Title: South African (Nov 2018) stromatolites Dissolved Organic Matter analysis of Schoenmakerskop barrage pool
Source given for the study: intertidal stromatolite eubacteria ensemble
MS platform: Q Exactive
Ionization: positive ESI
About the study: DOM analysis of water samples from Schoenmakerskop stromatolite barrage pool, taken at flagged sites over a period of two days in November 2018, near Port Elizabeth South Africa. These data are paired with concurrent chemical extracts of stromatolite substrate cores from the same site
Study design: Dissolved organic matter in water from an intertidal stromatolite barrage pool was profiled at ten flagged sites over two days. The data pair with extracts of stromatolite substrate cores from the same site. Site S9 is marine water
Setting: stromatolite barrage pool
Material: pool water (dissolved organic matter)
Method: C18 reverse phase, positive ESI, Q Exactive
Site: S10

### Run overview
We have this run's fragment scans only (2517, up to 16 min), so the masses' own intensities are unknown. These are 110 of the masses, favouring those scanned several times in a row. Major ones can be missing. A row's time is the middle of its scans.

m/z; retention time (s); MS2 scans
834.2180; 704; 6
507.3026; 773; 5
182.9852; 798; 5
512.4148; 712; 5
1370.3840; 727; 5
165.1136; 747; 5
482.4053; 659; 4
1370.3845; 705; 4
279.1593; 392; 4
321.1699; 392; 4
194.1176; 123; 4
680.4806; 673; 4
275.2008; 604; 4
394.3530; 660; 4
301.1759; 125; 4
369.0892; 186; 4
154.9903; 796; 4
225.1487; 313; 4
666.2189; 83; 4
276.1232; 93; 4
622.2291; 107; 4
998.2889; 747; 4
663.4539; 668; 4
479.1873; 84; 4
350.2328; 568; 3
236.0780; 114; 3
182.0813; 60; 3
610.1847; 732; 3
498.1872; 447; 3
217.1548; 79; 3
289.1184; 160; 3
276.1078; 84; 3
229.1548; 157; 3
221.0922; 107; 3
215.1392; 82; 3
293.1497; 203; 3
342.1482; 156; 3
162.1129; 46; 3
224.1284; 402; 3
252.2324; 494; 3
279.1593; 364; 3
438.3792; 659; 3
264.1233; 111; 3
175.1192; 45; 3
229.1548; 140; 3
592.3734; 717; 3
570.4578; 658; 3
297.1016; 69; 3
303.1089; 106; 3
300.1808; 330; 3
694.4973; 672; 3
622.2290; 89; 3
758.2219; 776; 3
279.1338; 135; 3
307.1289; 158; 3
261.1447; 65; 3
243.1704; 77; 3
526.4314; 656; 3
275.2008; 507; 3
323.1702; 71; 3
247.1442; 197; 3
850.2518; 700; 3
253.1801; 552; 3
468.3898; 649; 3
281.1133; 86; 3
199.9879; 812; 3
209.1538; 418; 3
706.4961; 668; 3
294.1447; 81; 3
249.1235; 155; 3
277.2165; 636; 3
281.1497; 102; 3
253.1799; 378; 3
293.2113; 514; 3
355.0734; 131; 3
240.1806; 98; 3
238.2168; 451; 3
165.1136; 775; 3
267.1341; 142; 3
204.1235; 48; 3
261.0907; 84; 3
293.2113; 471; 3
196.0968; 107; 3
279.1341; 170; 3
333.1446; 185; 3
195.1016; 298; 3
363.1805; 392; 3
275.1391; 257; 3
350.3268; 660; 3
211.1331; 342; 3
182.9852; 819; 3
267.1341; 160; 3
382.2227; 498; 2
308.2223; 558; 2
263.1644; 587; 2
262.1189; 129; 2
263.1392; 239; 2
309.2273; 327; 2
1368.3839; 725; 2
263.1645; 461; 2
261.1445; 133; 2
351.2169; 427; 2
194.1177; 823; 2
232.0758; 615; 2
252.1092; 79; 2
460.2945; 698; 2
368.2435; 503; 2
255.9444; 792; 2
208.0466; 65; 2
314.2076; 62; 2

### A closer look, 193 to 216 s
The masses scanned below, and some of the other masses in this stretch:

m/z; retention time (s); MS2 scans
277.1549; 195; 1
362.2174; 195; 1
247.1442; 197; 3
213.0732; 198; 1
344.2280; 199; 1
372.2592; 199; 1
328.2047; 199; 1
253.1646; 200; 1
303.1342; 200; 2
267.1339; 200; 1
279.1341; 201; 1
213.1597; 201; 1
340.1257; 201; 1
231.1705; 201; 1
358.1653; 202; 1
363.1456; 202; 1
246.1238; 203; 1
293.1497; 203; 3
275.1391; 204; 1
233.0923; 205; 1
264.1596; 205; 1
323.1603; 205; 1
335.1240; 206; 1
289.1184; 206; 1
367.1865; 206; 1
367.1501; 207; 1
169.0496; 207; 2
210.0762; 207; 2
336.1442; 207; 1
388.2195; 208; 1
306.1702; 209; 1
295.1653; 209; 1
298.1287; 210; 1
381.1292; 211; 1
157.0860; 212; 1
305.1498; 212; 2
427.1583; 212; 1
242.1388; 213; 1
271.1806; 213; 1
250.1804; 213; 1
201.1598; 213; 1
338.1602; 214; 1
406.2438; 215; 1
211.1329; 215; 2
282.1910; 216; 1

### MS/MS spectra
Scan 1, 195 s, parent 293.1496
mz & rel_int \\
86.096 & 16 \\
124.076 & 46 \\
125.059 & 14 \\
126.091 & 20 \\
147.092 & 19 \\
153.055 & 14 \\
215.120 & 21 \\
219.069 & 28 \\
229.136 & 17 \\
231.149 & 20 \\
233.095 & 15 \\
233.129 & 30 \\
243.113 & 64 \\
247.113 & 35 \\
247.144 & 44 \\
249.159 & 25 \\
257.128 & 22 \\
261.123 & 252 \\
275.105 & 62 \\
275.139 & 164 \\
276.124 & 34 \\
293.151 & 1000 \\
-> The ion is C15H21N2O4+. Confidence 0.98.
Peak formulas, by exact mass: 86.096 = C5H12N+; 124.076 = C7H10NO+; 125.059 = C7H9O2+; 126.091 = C7H12NO+; 147.092 = C9H11N2+; 153.055 = C8H9O3+; 231.149 = C14H19N2O+; 233.129 = C13H17N2O2+; 243.113 = C14H15N2O2+; 247.144 = C14H19N2O2+; 249.159 = C14H21N2O2+; 257.128 = C15H17N2O2+; 261.123 = C14H17N2O3+; 275.139 = C15H19N2O3+; 293.151 = C15H21N2O4+ (precursor)

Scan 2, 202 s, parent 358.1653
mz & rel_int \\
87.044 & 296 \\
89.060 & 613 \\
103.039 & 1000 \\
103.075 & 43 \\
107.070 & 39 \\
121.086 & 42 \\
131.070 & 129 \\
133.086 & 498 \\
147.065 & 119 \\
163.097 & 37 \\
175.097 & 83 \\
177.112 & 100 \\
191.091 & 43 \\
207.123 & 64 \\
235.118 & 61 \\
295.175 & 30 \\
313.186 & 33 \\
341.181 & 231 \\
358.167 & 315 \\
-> Ranked ion formulas (unconfirmed): C20H24NO5+, score 0.77. Under C20H24NO5+: assigned product ions: 191.091 C8H15O5+, 175.097 C8H15O4+, 147.065 C6H11O4+, 131.070 C6H11O3+, 103.075 C5H11O2+, 103.039 C4H7O3+, 87.044 C4H7O2+. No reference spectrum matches.

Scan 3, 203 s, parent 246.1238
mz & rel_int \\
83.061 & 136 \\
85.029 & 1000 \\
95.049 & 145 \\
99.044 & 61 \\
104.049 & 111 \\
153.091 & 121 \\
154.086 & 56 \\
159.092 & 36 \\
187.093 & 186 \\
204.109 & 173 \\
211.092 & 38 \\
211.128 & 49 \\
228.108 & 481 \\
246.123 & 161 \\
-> [M+H]+ of C13H15N3O2, probably 4-Acetamidoantipyrine, CC(=O)Nc1c(C)n(C)n(-c2ccccc2)c1=O. Confidence 0.84. Class: Azoles.
Peak formulas, by exact mass: 83.061 = C4H7N2+; 85.029 = C4H5O2+; 95.049 = C6H7O+; 99.044 = C5H7O2+; 104.049 = C7H6N+; 153.091 = C9H13O2+; 154.086 = C8H12NO2+; 246.123 = C13H16N3O2+ (precursor)
Ranked candidates for C13H15N3O2 [M+H]+: 0.84 4-Acetamidoantipyrine, CC(=O)Nc1c(C)n(C)n(-c2ccccc2)c1=O; 0.16 not listed

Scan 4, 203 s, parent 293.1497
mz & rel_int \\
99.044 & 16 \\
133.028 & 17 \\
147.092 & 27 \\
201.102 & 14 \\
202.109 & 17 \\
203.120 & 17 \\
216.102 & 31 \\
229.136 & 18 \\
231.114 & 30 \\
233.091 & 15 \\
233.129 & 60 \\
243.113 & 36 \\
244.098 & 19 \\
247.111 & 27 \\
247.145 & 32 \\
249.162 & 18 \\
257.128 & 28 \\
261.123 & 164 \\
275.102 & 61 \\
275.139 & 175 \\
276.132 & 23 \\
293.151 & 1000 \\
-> The ion is C15H21N2O4+. Confidence 0.98.
Peak formulas, by exact mass: 99.044 = C5H7O2+; 133.028 = C8H5O2+; 147.092 = C9H11N2+; 201.102 = C12H13N2O+; 216.102 = C13H14NO2+; 233.091 = C12H13N2O3+; 233.129 = C13H17N2O2+; 243.113 = C14H15N2O2+; 244.098 = C14H14NO3+; 247.145 = C14H19N2O2+; 257.128 = C15H17N2O2+; 261.123 = C14H17N2O3+; 275.139 = C15H19N2O3+; 293.151 = C15H21N2O4+ (precursor)

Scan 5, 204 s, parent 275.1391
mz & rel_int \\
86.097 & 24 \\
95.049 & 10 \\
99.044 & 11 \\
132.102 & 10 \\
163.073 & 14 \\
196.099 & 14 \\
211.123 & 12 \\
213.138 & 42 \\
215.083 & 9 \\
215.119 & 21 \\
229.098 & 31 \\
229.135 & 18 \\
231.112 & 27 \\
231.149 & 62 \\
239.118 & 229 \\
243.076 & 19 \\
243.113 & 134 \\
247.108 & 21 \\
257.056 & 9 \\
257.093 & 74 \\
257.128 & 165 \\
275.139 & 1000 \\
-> The ion is C15H19N2O3+. Confidence 0.94.
Peak formulas, by exact mass: 86.097 = C5H12N+; 95.049 = C6H7O+; 99.044 = C5H7O2+; 132.102 = C6H14NO2+; 211.123 = C14H15N2+; 213.138 = C14H17N2+; 215.119 = C13H15N2O+; 229.098 = C13H13N2O2+; 231.112 = C13H15N2O2+; 231.149 = C14H19N2O+; 239.118 = C15H15N2O+; 243.113 = C14H15N2O2+; 247.108 = C13H15N2O3+; 257.128 = C15H17N2O2+; 275.139 = C15H19N2O3+ (precursor)

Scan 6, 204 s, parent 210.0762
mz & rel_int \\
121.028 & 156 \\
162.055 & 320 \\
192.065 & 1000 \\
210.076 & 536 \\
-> C10H12NO4+; most likely C10H11NO4 as [M+H]+. No structure assigned. Confidence 0.77.
Peak formulas, by exact mass: 121.028 = C7H5O2+; 162.055 = C9H8NO2+; 192.065 = C10H10NO3+; 210.076 = C10H12NO4+ (precursor)

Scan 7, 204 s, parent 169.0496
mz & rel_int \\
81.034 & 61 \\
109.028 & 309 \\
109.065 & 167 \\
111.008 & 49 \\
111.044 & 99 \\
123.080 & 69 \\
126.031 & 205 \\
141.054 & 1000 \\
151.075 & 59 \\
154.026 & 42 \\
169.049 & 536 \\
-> The ion is C8H9O4+. Confidence 1.00.
Peak formulas, by exact mass: 81.034 = C5H5O+; 109.028 = C6H5O2+; 111.008 = C5H3O3+; 111.044 = C6H7O2+; 126.031 = C6H6O3+•; 141.054 = C7H9O3+; 169.049 = C8H9O4+ (precursor)

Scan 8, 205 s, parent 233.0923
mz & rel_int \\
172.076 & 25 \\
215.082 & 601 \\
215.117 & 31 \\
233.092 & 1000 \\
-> C12H13N2O3+; most likely C12H12N2O3 as [M+H]+. No structure assigned. Confidence 0.84.
Peak formulas, by exact mass: 172.076 = C11H10NO+; 215.082 = C12H11N2O2+; 233.092 = C12H13N2O3+ (precursor)
Ranked candidates for C12H12N2O3 [M+H]+: 0.25 nalidixic acid, CCn1cc(C(=O)O)c(=O)c2ccc(C)nc21; 0.07 COc1ccc2nc3n(c(=O)c2c1)CCC3O; 0.68 not listed

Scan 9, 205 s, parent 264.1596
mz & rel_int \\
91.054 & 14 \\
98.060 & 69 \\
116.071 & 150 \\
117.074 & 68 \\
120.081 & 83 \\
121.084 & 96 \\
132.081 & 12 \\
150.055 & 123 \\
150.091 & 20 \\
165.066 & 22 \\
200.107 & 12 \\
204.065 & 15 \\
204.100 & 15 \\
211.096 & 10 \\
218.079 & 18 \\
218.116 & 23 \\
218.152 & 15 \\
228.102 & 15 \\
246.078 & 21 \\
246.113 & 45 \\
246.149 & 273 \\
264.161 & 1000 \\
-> Losses from the precursor: H2O to 246.149. Ranked ion formulas (unconfirmed): C15H22NO3+, score 0.92. Top candidate: [M+H]+ of C15H21NO3. Under C15H22NO3+: peaks explained: 246.149 C15H20NO2+, 200.107 C13H14NO+, 150.091 C9H12NO+, 150.055 C8H8NO2+, 132.081 C9H10N+, 120.081 C8H10N+, 116.071 C5H10NO2+, 98.060 C5H8NO+, 91.054 C7H7+. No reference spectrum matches.

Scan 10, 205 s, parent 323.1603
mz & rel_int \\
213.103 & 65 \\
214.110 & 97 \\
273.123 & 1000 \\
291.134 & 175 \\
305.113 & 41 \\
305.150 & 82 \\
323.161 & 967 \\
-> C16H23N2O5+; most likely C16H22N2O5 as [M+H]+. No structure assigned. Confidence 0.78.
Peak formulas, by exact mass: 213.103 = C13H13N2O+; 273.123 = C15H17N2O3+; 291.134 = C15H19N2O4+; 305.150 = C16H21N2O4+; 323.161 = C16H23N2O5+ (precursor)
Ranked candidates for C16H22N2O5 [M+H]+: 0.18 Terezine C, COC1=NC(OC)(C(C)C)C(=O)NC1(O)C(O)c1ccccc1; 0.82 not listed

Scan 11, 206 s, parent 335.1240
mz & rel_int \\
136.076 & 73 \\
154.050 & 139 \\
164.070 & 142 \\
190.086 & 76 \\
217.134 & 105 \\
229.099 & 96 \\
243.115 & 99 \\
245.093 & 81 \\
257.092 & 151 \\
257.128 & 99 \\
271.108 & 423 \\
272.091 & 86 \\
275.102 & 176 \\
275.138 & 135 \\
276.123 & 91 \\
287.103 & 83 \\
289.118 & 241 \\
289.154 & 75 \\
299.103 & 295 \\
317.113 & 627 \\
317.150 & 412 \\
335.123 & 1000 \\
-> C16H19N2O6+; most likely C16H18N2O6 as [M+H]+. No structure assigned. Confidence 0.77.
Peak formulas, by exact mass: 136.076 = C8H10NO+; 154.050 = C7H8NO3+; 164.070 = C9H10NO2+; 190.086 = C11H12NO2+; 217.134 = C13H17N2O+; 245.093 = C13H13N2O3+; 257.092 = C14H13N2O3+; 257.128 = C15H17N2O2+; 271.108 = C15H15N2O3+; 272.091 = C15H14NO4+; 275.102 = C14H15N2O4+; 276.123 = C15H18NO4+; 287.103 = C15H15N2O4+; 289.118 = C15H17N2O4+; 299.103 = C16H15N2O4+; 317.113 = C16H17N2O5+; 335.123 = C16H19N2O6+ (precursor)

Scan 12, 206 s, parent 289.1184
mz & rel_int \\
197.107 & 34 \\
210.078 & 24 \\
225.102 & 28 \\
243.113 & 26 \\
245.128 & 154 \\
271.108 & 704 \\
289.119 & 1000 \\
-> The ion is C15H17N2O4+. Confidence 1.00.
Peak formulas, by exact mass: 197.107 = C13H13N2+; 245.128 = C14H17N2O2+; 271.108 = C15H15N2O3+; 289.119 = C15H17N2O4+ (precursor)

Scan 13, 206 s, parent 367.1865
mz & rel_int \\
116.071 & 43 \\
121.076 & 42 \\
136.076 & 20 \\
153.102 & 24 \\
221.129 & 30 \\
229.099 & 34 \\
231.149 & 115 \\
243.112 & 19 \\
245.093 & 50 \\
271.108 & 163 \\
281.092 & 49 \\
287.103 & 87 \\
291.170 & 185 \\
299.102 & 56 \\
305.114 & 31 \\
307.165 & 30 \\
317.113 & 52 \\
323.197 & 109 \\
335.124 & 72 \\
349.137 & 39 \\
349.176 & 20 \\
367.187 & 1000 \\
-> Losses from the precursor: H2O to 349.176, CO2 to 323.197, C2H4O2 to 307.165, C6H10O4 to 221.129. Ranked ion formulas (unconfirmed): C18H27N2O6+, score 0.86. Top candidate: [M+H]+ of C18H26N2O6. Under C18H27N2O6+: fragments: 349.176 C18H25N2O5+, 323.197 C17H27N2O4+, 307.165 C16H23N2O4+, 305.114 C15H17N2O5+, 291.170 C16H23N2O3+, 287.103 C15H15N2O4+, 271.108 C15H15N2O3+, 231.149 C14H19N2O+, 221.129 C12H17N2O2+, 153.102 C8H13N2O+, 136.076 C8H10NO+, 121.076 C7H9N2+, 116.071 C5H10NO2+. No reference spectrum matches.

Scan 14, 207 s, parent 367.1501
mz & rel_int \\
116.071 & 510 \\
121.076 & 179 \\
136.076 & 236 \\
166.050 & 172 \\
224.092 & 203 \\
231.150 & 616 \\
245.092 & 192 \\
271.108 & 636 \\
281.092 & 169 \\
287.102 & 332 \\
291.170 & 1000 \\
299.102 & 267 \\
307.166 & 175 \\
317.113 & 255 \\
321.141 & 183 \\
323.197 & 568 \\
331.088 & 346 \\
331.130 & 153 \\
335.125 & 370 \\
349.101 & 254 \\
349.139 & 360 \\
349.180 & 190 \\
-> C17H23N2O7+; most likely C17H22N2O7 as [M+H]+. No structure assigned. Confidence 0.91.
Peak formulas, by exact mass: 116.071 = C5H10NO2+; 121.076 = C7H9N2+; 136.076 = C8H10NO+; 166.050 = C8H8NO3+; 224.092 = C11H14NO4+; 231.150 = C14H19N2O+; 245.092 = C13H13N2O3+; 271.108 = C15H15N2O3+; 281.092 = C16H13N2O3+; 287.102 = C15H15N2O4+; 299.102 = C16H15N2O4+; 317.113 = C16H17N2O5+; 349.139 = C17H21N2O6+

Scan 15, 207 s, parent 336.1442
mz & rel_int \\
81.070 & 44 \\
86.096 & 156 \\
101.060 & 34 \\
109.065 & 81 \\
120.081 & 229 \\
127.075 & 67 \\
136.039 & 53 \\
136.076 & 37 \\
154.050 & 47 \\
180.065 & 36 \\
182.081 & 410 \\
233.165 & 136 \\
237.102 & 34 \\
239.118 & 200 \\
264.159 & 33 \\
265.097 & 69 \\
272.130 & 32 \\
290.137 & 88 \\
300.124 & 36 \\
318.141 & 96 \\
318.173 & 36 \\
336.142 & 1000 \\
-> Fragments with one fitting formula: 154.050 C7H8NO3+, 136.076 C8H10NO+, 127.075 C7H11O2+, 120.081 C8H10N+, 109.065 C7H9O+, 101.060 C5H9O2+, 86.096 C5H12N+, 81.070 C6H9+. Often a marker: 120.081 (phenylalanine immonium), 86.096 (leucine or isoleucine immonium); isomers are possible. No confident formula. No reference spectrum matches.

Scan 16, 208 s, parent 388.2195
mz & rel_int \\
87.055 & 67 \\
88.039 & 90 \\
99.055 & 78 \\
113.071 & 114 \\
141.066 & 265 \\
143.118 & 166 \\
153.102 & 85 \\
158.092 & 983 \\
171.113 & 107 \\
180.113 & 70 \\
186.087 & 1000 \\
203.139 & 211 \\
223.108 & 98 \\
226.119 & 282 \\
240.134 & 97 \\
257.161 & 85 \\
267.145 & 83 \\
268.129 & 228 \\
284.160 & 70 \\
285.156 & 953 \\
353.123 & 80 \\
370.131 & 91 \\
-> C16H30N5O6+; most likely C16H29N5O6 as [M+H]+. No structure assigned. Confidence 0.93. Class: Polypeptides.
Peak formulas, by exact mass: 87.055 = C3H7N2O+; 88.039 = C3H6NO2+; 99.055 = C4H7N2O+; 113.071 = C5H9N2O+; 141.066 = C6H9N2O2+; 143.118 = C7H15N2O+; 153.102 = C8H13N2O+; 158.092 = C6H12N3O2+; 171.113 = C8H15N2O2+; 180.113 = C9H14N3O+; 186.087 = C7H12N3O3+; 203.139 = C9H19N2O3+; 223.108 = C11H15N2O3+; 226.119 = C10H16N3O3+; 240.134 = C11H18N3O3+; 257.161 = C11H21N4O3+; 267.145 = C12H19N4O3+; 268.129 = C12H18N3O4+; 284.160 = C13H22N3O4+; 285.156 = C12H21N4O4+

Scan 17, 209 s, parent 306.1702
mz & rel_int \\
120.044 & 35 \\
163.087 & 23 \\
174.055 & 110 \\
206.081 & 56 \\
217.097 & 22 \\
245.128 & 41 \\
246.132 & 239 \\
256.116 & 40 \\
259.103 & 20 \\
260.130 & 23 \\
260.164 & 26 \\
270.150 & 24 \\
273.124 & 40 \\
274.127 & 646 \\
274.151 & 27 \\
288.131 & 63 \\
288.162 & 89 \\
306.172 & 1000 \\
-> The ion is C17H24NO4+. A better scan would help confirm this.

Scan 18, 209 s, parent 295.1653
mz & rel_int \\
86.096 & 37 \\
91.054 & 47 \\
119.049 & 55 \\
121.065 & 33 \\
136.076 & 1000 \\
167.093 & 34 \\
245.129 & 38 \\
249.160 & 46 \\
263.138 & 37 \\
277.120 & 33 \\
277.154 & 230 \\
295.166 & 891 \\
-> Tentatively H-Tyr-Leu-OH, CC(C)CC(NC(=O)C(N)Cc1ccc(O)cc1)C(=O)O or a related isomer (C15H22N2O4, [M+H]+). Confidence 0.50. Class: Carboxylic acids and derivatives.
Peak formulas, by exact mass: 91.054 = C7H7+; 119.049 = C8H7O+; 136.076 = C8H10NO+; 249.160 = C14H21N2O2+; 277.154 = C15H21N2O3+; 295.166 = C15H23N2O4+ (precursor)

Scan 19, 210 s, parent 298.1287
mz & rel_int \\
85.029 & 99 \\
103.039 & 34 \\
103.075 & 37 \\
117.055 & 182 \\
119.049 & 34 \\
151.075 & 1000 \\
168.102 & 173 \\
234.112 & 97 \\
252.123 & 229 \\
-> Tentatively COc1cc(CCNC(CCC(=O)O)C(=O)O)ccc1O or a related isomer (C14H19NO6, [M+H]+). Confidence 0.61.
Peak formulas, by exact mass: 85.029 = C4H5O2+; 117.055 = C5H9O3+; 151.075 = C9H11O2+; 168.102 = C9H14NO2+; 234.112 = C13H16NO3+; 252.123 = C13H18NO4+

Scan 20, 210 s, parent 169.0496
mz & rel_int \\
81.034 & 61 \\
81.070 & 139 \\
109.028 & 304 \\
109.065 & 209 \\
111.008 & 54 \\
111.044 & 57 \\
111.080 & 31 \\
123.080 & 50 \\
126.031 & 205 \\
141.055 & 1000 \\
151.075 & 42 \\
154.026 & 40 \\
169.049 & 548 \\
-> The ion is C8H9O4+. Confidence 1.00. Class: Organooxygen compounds.
Peak formulas, by exact mass: 81.034 = C5H5O+; 81.070 = C6H9+; 109.028 = C6H5O2+; 111.008 = C5H3O3+; 111.044 = C6H7O2+; 126.031 = C6H6O3+•; 141.055 = C7H9O3+; 169.049 = C8H9O4+ (precursor)

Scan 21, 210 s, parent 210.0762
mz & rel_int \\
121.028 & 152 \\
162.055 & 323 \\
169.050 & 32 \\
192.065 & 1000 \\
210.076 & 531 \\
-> C10H12NO4+; most likely C10H11NO4 as [M+H]+. No structure assigned. Confidence 0.77.
Peak formulas, by exact mass: 121.028 = C7H5O2+; 162.055 = C9H8NO2+; 192.065 = C10H10NO3+; 210.076 = C10H12NO4+ (precursor)

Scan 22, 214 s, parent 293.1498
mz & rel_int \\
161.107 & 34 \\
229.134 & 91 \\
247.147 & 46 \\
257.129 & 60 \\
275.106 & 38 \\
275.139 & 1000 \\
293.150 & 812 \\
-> The ion is C15H21N2O4+. Confidence 0.99.
Peak formulas, by exact mass: 229.134 = C14H17N2O+; 257.129 = C15H17N2O2+; 275.139 = C15H19N2O3+; 293.150 = C15H21N2O4+ (precursor)
Ranked candidates for C15H20N2O4 [M+H]+: 0.56 Epiderstatin, CC1CC(C)C(O)=NC1=CC(=O)CC1CC(=O)N=C(O)C1; 0.03 CC1(C)CC(=N)C(=C(O)CC2CC(=O)NC(=O)C2)C(=O)C1; 0.41 not listed

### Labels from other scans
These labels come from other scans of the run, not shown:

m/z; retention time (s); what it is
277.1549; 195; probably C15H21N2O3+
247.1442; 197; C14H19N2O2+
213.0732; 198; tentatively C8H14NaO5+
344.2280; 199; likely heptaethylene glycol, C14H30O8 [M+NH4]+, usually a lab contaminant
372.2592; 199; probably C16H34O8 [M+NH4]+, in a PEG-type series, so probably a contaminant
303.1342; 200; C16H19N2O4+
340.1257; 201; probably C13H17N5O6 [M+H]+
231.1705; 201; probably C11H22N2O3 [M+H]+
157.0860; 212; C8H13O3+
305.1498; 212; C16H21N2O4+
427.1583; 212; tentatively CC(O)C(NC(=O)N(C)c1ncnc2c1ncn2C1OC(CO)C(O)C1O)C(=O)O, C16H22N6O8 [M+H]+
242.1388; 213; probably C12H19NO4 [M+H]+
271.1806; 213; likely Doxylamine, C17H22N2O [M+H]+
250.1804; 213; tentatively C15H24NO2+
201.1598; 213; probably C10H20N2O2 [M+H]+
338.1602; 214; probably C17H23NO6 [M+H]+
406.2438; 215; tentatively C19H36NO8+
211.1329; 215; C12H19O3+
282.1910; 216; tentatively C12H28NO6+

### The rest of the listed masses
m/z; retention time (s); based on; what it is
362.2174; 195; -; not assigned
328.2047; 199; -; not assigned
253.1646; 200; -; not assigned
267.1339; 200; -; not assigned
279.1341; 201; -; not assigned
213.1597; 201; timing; probably [M+H-H2O]+ of the molecule that gives 231.1705 (C11H22N2O3)
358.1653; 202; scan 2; not assigned
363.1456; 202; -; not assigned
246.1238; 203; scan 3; likely 4-Acetamidoantipyrine, C13H15N3O2 [M+H]+
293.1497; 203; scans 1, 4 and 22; C15H21N2O4+
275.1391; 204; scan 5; C15H19N2O3+
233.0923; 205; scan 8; probably C12H12N2O3 [M+H]+
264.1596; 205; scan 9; not assigned
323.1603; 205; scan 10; probably C16H22N2O5 [M+H]+
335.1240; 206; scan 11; probably C16H18N2O6 [M+H]+
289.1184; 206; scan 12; C15H17N2O4+
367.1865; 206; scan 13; not assigned
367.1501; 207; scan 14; probably C17H22N2O7 [M+H]+
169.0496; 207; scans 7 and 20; C8H9O4+
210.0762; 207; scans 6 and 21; probably C10H11NO4 [M+H]+
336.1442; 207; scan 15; not assigned
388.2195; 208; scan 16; probably C16H29N5O6 [M+H]+
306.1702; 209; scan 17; probably C17H24NO4+
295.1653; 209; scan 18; tentatively H-Tyr-Leu-OH or an isomer, C15H22N2O4 [M+H]+
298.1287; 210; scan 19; tentatively COc1cc(CCNC(CCC(=O)O)C(=O)O)ccc1O or an isomer, C14H19NO6 [M+H]+
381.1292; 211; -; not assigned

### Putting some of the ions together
- At 201 s, 2 masses probably come from one molecule, C11H22N2O3: 231.1705 [M+H]+ and 213.1597 [M+H-H2O]+.